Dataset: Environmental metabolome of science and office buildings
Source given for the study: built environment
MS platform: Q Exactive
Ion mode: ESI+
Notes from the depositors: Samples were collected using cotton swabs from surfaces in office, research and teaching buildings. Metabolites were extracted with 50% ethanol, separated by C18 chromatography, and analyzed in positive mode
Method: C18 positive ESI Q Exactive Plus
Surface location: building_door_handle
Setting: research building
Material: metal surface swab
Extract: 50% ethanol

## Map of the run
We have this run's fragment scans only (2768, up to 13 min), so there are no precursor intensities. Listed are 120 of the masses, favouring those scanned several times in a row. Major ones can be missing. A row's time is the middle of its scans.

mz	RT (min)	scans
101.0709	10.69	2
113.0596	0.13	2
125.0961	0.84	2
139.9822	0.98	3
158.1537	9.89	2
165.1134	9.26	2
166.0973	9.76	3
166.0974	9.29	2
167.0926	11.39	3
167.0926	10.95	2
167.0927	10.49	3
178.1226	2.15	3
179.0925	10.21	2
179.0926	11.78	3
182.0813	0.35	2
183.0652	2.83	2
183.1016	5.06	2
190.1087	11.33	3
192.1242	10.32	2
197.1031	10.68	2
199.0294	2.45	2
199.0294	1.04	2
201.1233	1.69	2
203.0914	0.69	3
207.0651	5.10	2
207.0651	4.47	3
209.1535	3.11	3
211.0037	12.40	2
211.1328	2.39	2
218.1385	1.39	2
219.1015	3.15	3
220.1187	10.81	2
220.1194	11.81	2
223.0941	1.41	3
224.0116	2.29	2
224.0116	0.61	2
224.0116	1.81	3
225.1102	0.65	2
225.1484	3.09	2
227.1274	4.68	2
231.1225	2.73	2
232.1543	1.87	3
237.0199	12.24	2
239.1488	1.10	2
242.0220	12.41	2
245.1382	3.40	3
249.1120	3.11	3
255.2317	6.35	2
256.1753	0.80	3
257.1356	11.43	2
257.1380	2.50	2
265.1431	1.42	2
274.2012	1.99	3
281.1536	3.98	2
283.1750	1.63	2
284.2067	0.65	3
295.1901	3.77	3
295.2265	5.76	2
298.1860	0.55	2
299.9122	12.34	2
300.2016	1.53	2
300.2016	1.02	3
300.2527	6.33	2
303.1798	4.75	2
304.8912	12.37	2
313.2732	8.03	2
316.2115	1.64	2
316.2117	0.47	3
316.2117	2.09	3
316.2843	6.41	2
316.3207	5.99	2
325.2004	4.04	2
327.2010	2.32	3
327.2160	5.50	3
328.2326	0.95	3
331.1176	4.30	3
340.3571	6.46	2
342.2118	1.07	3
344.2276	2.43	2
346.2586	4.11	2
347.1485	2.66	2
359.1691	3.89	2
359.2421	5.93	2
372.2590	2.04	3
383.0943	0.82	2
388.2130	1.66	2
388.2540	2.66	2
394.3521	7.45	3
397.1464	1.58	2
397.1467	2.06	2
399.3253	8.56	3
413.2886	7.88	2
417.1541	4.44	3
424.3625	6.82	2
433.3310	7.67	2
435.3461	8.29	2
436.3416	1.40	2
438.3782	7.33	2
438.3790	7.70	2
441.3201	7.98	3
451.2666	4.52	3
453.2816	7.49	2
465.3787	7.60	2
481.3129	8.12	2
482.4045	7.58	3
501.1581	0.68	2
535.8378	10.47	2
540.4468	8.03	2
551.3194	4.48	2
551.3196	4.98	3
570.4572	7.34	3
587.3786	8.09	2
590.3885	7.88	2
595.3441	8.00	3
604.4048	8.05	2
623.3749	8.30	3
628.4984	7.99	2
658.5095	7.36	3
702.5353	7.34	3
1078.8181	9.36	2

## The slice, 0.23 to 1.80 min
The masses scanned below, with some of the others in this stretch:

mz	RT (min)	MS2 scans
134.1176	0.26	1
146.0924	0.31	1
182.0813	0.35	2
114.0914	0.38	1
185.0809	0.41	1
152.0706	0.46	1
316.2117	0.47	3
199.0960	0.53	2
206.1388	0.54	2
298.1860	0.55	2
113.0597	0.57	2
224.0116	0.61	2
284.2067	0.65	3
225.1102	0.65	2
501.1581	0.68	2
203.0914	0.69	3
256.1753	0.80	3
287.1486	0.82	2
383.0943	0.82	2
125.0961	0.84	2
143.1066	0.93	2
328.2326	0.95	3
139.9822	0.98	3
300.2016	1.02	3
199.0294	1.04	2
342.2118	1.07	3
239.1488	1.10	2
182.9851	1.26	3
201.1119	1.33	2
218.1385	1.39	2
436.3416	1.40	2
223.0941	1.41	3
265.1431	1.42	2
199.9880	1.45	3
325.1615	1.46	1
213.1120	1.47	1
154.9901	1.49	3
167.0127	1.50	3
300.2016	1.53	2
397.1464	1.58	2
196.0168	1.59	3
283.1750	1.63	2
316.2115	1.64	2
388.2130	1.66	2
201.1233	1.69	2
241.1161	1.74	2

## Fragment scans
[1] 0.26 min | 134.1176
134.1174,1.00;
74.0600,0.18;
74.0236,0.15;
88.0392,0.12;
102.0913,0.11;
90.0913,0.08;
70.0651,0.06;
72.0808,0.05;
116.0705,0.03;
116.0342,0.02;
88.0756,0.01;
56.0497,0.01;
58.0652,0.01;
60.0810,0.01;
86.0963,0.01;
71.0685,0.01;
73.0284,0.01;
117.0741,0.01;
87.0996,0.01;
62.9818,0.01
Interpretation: The ion is C6H16NO2+.
Structure candidates for C6H16NO2 [M]+, most likely first:
- diethyl-hydroxy-(2-hydroxyethyl)azanium, CC[N+](O)(CC)CCO 0.27
- something else 0.73
Assigned peaks:
- 134.1174: C6H16NO2+ (precursor)
- 102.0913: C5H12NO+
- 90.0913: C4H12NO+
- 88.0756: C4H10NO+
- 86.0963: C5H12N+
- 74.0600: C3H8NO+
- 72.0808: C4H10N+
- 70.0651: C4H8N+
- 60.0810: C3H10N+
- 58.0652: C3H8N+
- 56.0497: C3H6N+

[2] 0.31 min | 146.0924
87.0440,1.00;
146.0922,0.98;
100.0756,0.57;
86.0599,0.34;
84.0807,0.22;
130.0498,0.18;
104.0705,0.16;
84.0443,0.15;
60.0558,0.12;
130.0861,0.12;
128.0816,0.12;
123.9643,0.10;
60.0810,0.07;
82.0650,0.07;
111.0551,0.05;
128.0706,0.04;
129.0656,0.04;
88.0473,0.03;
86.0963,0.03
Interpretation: Ion C5H12N3O2+, likely [M+H]+ of C5H11N3O2; structure open.
Structure candidates for C5H11N3O2 [M+H]+, most likely first:
- 4-guanidinobutanoic acid, NC(N)=NCCCC(=O)O 0.28
- 4-(hydrazinylmethylideneamino)butanoic acid, NN=CNCCCC(=O)O 0.10
- something else 0.62
Assigned peaks:
- 146.0922: C5H12N3O2+ (precursor)
- 128.0816: C5H10N3O+
- 111.0551: C5H7N2O+
- 104.0705: C4H10NO2+
- 87.0440: C4H7O2+
- 86.0599: C4H8NO+
- 84.0443: C4H6NO+
- 60.0810: C3H10N+

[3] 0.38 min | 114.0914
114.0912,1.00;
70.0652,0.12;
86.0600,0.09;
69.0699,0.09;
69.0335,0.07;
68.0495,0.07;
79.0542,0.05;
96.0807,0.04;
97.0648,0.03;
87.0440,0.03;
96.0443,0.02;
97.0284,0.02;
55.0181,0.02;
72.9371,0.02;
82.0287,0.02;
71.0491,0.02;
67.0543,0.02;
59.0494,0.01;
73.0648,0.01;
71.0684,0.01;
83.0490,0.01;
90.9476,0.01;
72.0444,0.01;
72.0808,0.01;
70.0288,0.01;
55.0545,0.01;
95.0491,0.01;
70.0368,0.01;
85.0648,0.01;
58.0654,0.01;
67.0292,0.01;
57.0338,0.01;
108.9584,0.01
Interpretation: The ion is C6H12NO+.
Assigned peaks:
- 114.0912: C6H12NO+ (precursor)
- 97.0648: C6H9O+
- 96.0807: C6H10N+
- 86.0600: C4H8NO+
- 85.0648: C5H9O+
- 83.0490: C5H7O+
- 79.0542: C6H7+
- 73.0648: C4H9O+
- 72.0808: C4H10N+
- 72.0444: C3H6NO+
- 71.0491: C4H7O+
- 70.0652: C4H8N+
- 70.0288: C3H4NO+
- 69.0699: C5H9+
- 69.0335: C4H5O+
- 68.0495: C4H6N+
- 67.0543: C5H7+
- 59.0494: C3H7O+
- 58.0654: C3H8N+
- 57.0338: C3H5O+
- 55.0545: C4H7+
- 55.0181: C3H3O+

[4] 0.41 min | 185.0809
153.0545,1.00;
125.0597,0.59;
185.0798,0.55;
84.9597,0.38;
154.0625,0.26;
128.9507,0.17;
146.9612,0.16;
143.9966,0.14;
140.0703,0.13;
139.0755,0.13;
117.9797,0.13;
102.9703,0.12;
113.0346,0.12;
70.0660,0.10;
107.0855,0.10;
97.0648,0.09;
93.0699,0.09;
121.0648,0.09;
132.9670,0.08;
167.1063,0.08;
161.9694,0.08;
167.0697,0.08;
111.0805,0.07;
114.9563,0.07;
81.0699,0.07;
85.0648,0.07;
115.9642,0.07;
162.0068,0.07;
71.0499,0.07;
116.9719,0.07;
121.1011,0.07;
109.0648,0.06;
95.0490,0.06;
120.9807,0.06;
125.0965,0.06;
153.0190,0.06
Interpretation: The ion is C9H13O4+.
Structure candidates for C9H12O4 [M+H]+, most likely first:
- 3,4,5-Trimethoxyphenol, COc1cc(O)cc(OC)c1OC 0.04
- methyl 2-hydroxy-6-methyl-4-oxocyclohex-2-ene-1-carboxylate, COC(=O)C1C(O)=CC(=O)CC1C 0.04
- methyl 3-methoxy-6-oxocyclohexene-1-carboxylate, COC(=O)C1=CC(OC)CCC1=O 0.04
- something else 0.88
Assigned peaks:
- 185.0798: C9H13O4+ (precursor)
- 167.0697: C9H11O3+
- 154.0625: C8H10O3+•
- 153.0545: C8H9O3+
- 139.0755: C8H11O2+
- 125.0597: C7H9O2+
- 121.0648: C8H9O+
- 111.0805: C7H11O+
- 109.0648: C7H9O+
- 107.0855: C8H11+
- 97.0648: C6H9O+
- 95.0490: C6H7O+
- 93.0699: C7H9+
- 85.0648: C5H9O+
- 81.0699: C6H9+
- 71.0499: C4H7O+

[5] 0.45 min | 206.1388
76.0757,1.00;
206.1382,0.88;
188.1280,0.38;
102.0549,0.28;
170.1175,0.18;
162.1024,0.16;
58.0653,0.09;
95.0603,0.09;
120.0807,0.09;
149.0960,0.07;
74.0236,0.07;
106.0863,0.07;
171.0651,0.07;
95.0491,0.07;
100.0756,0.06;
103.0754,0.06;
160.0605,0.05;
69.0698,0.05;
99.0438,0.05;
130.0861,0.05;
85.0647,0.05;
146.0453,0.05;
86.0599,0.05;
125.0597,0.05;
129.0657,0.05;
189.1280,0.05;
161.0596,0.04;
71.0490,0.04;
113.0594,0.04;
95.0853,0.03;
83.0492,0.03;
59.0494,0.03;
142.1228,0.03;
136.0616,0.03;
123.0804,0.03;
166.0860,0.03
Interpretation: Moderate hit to Dexpanthenol, CC(C)(CO)C(O)C(=O)NCCCO; C9H19NO4 as [M+H]+. The formula is firmer than the structure.
Assigned peaks:
- 206.1382: C9H20NO4+ (precursor)
- 188.1280: C9H18NO3+
- 170.1175: C9H16NO2+
- 142.1228: C8H16NO+
- 113.0594: C6H9O2+
- 103.0754: C5H11O2+
- 102.0549: C4H8NO2+
- 95.0491: C6H7O+
- 86.0599: C4H8NO+
- 85.0647: C5H9O+
- 76.0757: C3H10NO+
- 74.0236: C2H4NO2+
- 69.0698: C5H9+
- 59.0494: C3H7O+
- 58.0653: C3H8N+

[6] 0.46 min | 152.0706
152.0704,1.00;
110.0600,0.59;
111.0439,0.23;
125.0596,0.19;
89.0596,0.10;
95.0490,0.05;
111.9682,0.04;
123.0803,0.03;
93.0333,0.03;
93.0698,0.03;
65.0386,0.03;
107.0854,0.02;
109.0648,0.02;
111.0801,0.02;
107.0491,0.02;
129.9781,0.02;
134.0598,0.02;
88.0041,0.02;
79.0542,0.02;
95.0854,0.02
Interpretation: The ion is C8H10NO2+.
Assigned peaks:
- 152.0704: C8H10NO2+ (precursor)
- 125.0596: C7H9O2+
- 111.0439: C6H7O2+
- 110.0600: C6H8NO+
- 109.0648: C7H9O+
- 95.0490: C6H7O+
- 93.0698: C7H9+
- 93.0333: C6H5O+
- 65.0386: C5H5+

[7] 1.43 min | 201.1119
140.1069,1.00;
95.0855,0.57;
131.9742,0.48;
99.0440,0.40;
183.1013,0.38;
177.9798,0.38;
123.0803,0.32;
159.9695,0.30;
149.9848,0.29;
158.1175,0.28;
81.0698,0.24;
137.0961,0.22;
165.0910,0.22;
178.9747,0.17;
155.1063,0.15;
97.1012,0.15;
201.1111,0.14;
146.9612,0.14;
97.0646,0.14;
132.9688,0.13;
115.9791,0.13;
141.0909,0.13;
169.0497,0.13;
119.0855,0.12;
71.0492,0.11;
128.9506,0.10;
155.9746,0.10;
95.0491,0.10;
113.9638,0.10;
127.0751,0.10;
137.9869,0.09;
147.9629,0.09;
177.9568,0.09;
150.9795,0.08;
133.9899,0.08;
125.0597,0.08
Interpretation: Ion formula probably C10H17O4+. Some main peaks are unassigned, so the spectrum may be mixed.

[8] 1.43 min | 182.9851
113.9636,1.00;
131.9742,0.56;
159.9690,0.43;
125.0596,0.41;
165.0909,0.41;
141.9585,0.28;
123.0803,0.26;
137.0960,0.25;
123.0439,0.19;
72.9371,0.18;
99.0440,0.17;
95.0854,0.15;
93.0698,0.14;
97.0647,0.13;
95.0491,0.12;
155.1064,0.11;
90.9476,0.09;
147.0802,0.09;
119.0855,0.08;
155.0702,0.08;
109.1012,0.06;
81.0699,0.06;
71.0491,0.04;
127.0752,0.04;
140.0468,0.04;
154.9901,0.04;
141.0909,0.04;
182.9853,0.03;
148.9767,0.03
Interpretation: Probably not a sample metabolite as such: iron adduct ion, FeC5H7N2O2+.

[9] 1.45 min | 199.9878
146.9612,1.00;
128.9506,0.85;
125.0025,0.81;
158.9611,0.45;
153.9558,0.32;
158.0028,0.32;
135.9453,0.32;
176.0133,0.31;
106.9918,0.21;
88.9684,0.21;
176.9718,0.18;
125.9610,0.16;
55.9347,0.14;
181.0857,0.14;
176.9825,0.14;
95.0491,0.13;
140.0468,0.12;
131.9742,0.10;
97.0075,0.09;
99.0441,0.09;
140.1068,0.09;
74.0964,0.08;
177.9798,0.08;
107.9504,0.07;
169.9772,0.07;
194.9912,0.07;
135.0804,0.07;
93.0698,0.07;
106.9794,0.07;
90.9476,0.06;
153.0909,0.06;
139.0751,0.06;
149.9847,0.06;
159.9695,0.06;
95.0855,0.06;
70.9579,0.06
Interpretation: Probably not a sample metabolite as such: iron adduct ion, FeC5H8N2O3+.

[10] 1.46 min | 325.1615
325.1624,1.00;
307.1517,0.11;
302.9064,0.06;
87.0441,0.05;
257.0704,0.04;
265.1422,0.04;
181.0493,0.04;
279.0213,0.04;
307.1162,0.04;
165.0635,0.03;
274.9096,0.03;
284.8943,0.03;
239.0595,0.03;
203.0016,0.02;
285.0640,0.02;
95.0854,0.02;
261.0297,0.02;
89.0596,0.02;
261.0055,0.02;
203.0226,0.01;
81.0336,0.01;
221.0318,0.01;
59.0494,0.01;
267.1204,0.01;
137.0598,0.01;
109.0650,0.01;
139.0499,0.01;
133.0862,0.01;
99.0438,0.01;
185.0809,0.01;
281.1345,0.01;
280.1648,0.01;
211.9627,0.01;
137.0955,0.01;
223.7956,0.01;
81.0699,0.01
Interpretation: Ion C15H26NaO6+, likely [M+Na]+ of C15H26O6; structure open.

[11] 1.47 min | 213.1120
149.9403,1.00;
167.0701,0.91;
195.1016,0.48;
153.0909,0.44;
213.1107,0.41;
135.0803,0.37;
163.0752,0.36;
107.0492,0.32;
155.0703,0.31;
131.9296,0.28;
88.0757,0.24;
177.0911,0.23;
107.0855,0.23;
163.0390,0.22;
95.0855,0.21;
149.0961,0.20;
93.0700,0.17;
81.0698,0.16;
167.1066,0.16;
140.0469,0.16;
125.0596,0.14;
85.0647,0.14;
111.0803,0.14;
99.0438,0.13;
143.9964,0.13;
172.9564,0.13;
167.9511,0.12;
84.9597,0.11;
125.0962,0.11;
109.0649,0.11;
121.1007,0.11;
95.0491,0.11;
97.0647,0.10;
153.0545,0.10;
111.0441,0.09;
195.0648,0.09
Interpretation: Ion C11H17O4+, likely [M+H]+ of C11H16O4; structure open.
Assigned peaks:
- 213.1107: C11H17O4+ (precursor)
- 195.1016: C11H15O3+
- 177.0911: C11H13O2+
- 167.1066: C10H15O2+
- 167.0701: C9H11O3+
- 163.0752: C10H11O2+
- 155.0703: C8H11O3+
- 153.0909: C9H13O2+
- 153.0545: C8H9O3+
- 149.0961: C10H13O+
- 140.0469: C7H8O3+•
- 135.0803: C9H11O+
- 125.0962: C8H13O+
- 125.0596: C7H9O2+
- 121.1007: C9H13+
- 111.0803: C7H11O+
- 111.0441: C6H7O2+
- 109.0649: C7H9O+
- 107.0855: C8H11+
- 107.0492: C7H7O+
- 99.0438: C5H7O2+
- 97.0647: C6H9O+
- 95.0855: C7H11+
- 95.0491: C6H7O+
- 93.0700: C7H9+
- 85.0647: C5H9O+
- 81.0698: C6H9+

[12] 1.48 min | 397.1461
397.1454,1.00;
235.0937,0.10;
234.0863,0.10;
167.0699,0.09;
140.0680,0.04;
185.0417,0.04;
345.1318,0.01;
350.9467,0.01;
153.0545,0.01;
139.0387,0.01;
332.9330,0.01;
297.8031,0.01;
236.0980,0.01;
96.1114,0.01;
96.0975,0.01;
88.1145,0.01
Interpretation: Tentatively Dihydrosyringin, COc1cc(CCCO)cc(OC)c1OC1OC(CO)C(O)C(O)C1O or a related isomer (C17H26O9, [M+Na]+).
Structure candidates for C17H26O9 [M+Na]+, most likely first:
- Dihydrosyringin, COc1cc(CCCO)cc(OC)c1OC1OC(CO)C(O)C(O)C1O 0.41
- something else 0.59
Assigned peaks:
- 397.1454: C17H26NaO9+ (precursor)
- 235.0937: C11H16NaO4+
- 234.0863: C11H15NaO4+•
- 185.0417: C6H10NaO5+
- 167.0699: C9H11O3+
- 153.0545: C8H9O3+
- 139.0387: C7H7O3+

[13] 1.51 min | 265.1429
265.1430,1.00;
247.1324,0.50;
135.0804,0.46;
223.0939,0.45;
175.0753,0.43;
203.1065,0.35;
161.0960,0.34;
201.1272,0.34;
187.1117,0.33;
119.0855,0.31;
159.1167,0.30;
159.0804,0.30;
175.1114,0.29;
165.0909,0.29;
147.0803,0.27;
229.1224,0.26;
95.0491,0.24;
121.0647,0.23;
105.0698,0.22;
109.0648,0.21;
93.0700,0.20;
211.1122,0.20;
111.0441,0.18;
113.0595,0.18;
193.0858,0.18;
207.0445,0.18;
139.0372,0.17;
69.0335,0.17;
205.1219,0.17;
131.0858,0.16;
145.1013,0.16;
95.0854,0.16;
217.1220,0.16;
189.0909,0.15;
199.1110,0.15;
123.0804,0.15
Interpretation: Ion C15H21O4+, likely [M+H]+ of C15H20O4; structure open.
Assigned peaks:
- 265.1430: C15H21O4+ (precursor)
- 247.1324: C15H19O3+
- 229.1224: C15H17O2+
- 217.1220: C14H17O2+
- 211.1122: C15H15O+
- 205.1219: C13H17O2+
- 203.1065: C13H15O2+
- 201.1272: C14H17O+
- 199.1110: C14H15O+
- 193.0858: C11H13O3+
- 189.0909: C12H13O2+
- 187.1117: C13H15O+
- 175.1114: C12H15O+
- 175.0753: C11H11O2+
- 165.0909: C10H13O2+
- 161.0960: C11H13O+
- 159.1167: C12H15+
- 159.0804: C11H11O+
- 147.0803: C10H11O+
- 145.1013: C11H13+
- 135.0804: C9H11O+
- 131.0858: C10H11+
- 123.0804: C8H11O+
- 121.0647: C8H9O+
- 119.0855: C9H11+
- 113.0595: C6H9O2+
- 111.0441: C6H7O2+
- 109.0648: C7H9O+
- 105.0698: C8H9+
- 95.0854: C7H11+
- 95.0491: C6H7O+
- 93.0700: C7H9+
- 69.0335: C4H5O+

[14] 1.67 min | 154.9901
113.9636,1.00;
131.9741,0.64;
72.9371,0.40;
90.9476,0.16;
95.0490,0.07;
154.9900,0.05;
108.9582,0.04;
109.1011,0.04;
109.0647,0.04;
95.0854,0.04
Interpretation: Likely inorganic or metal-containing ion.

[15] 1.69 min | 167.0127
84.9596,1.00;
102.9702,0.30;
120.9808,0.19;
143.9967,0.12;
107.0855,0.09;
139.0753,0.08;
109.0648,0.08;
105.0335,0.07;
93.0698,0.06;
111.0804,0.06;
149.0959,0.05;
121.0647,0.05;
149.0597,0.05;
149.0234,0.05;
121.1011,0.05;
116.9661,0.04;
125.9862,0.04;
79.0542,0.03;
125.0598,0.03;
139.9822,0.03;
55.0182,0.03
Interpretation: Likely inorganic or metal-containing ion.

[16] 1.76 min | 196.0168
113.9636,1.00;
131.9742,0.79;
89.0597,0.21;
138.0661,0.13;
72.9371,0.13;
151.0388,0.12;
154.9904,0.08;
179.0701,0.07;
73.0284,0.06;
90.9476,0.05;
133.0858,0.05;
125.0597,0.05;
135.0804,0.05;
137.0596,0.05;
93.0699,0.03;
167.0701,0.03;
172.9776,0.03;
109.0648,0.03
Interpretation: Probably not a sample metabolite as such: iron adduct ion, FeC6H10N3O+.

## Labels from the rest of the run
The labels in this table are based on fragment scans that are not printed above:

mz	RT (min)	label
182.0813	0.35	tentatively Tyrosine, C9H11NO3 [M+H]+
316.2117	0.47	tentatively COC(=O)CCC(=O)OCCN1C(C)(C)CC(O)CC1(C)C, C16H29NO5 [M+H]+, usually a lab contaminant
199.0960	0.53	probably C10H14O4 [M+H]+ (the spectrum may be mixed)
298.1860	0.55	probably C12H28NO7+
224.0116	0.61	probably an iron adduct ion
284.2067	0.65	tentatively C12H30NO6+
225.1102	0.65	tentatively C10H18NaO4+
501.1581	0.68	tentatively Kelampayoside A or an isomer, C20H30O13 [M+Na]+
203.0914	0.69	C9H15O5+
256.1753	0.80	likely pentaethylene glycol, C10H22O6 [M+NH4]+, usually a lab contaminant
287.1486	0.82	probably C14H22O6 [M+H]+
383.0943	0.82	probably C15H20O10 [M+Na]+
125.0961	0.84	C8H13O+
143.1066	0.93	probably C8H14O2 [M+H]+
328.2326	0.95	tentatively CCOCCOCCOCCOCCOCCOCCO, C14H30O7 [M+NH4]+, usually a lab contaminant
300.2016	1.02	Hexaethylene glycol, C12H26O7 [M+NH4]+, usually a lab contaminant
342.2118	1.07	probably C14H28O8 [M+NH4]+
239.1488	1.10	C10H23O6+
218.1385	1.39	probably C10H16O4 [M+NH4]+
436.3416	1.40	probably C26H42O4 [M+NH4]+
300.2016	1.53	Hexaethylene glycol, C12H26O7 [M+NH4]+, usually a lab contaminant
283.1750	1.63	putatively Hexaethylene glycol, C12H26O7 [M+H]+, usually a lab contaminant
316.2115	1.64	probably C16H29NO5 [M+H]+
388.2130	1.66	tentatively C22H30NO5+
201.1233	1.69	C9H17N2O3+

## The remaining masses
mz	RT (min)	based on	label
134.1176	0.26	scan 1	C6H16NO2+
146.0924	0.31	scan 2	probably C5H11N3O2 [M+H]+
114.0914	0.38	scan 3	C6H12NO+
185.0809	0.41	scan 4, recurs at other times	C9H13O4+ (perhaps background, or a peak's tail)
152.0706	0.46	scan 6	C8H10NO2+
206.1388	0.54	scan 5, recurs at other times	tentatively Dexpanthenol or an isomer, C9H19NO4 [M+H]+ (perhaps background, or a peak's tail)
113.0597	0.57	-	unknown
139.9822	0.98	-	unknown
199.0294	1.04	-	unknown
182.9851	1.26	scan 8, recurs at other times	probably an iron adduct ion (perhaps background, or a peak's tail)
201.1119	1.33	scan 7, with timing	probably [M+H]+ of the molecule that gives 218.1385 (C10H16O4)
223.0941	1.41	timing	probably [M+Na]+ of the molecule that gives 218.1385 (C10H16O4)
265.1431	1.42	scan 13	probably C15H20O4 [M+H]+
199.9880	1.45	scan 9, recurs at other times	probably an iron adduct ion (perhaps background, or a peak's tail)
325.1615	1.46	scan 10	probably C15H26O6 [M+Na]+
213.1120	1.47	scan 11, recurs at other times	probably C11H16O4 [M+H]+ (perhaps background, or a peak's tail)
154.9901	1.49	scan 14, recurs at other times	probably an inorganic or metal-containing ion (perhaps background, or a peak's tail)
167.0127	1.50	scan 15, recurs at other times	probably an inorganic or metal-containing ion (perhaps background, or a peak's tail)
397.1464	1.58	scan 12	tentatively Dihydrosyringin or an isomer, C17H26O9 [M+Na]+
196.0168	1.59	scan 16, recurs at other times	probably an iron adduct ion (perhaps background, or a peak's tail)
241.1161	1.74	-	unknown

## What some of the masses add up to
- At 1.39 min, 3 masses probably come from one molecule, C10H16O4: 218.1385 [M+NH4]+, 201.1119 [M+H]+ and 223.0941 [M+Na]+.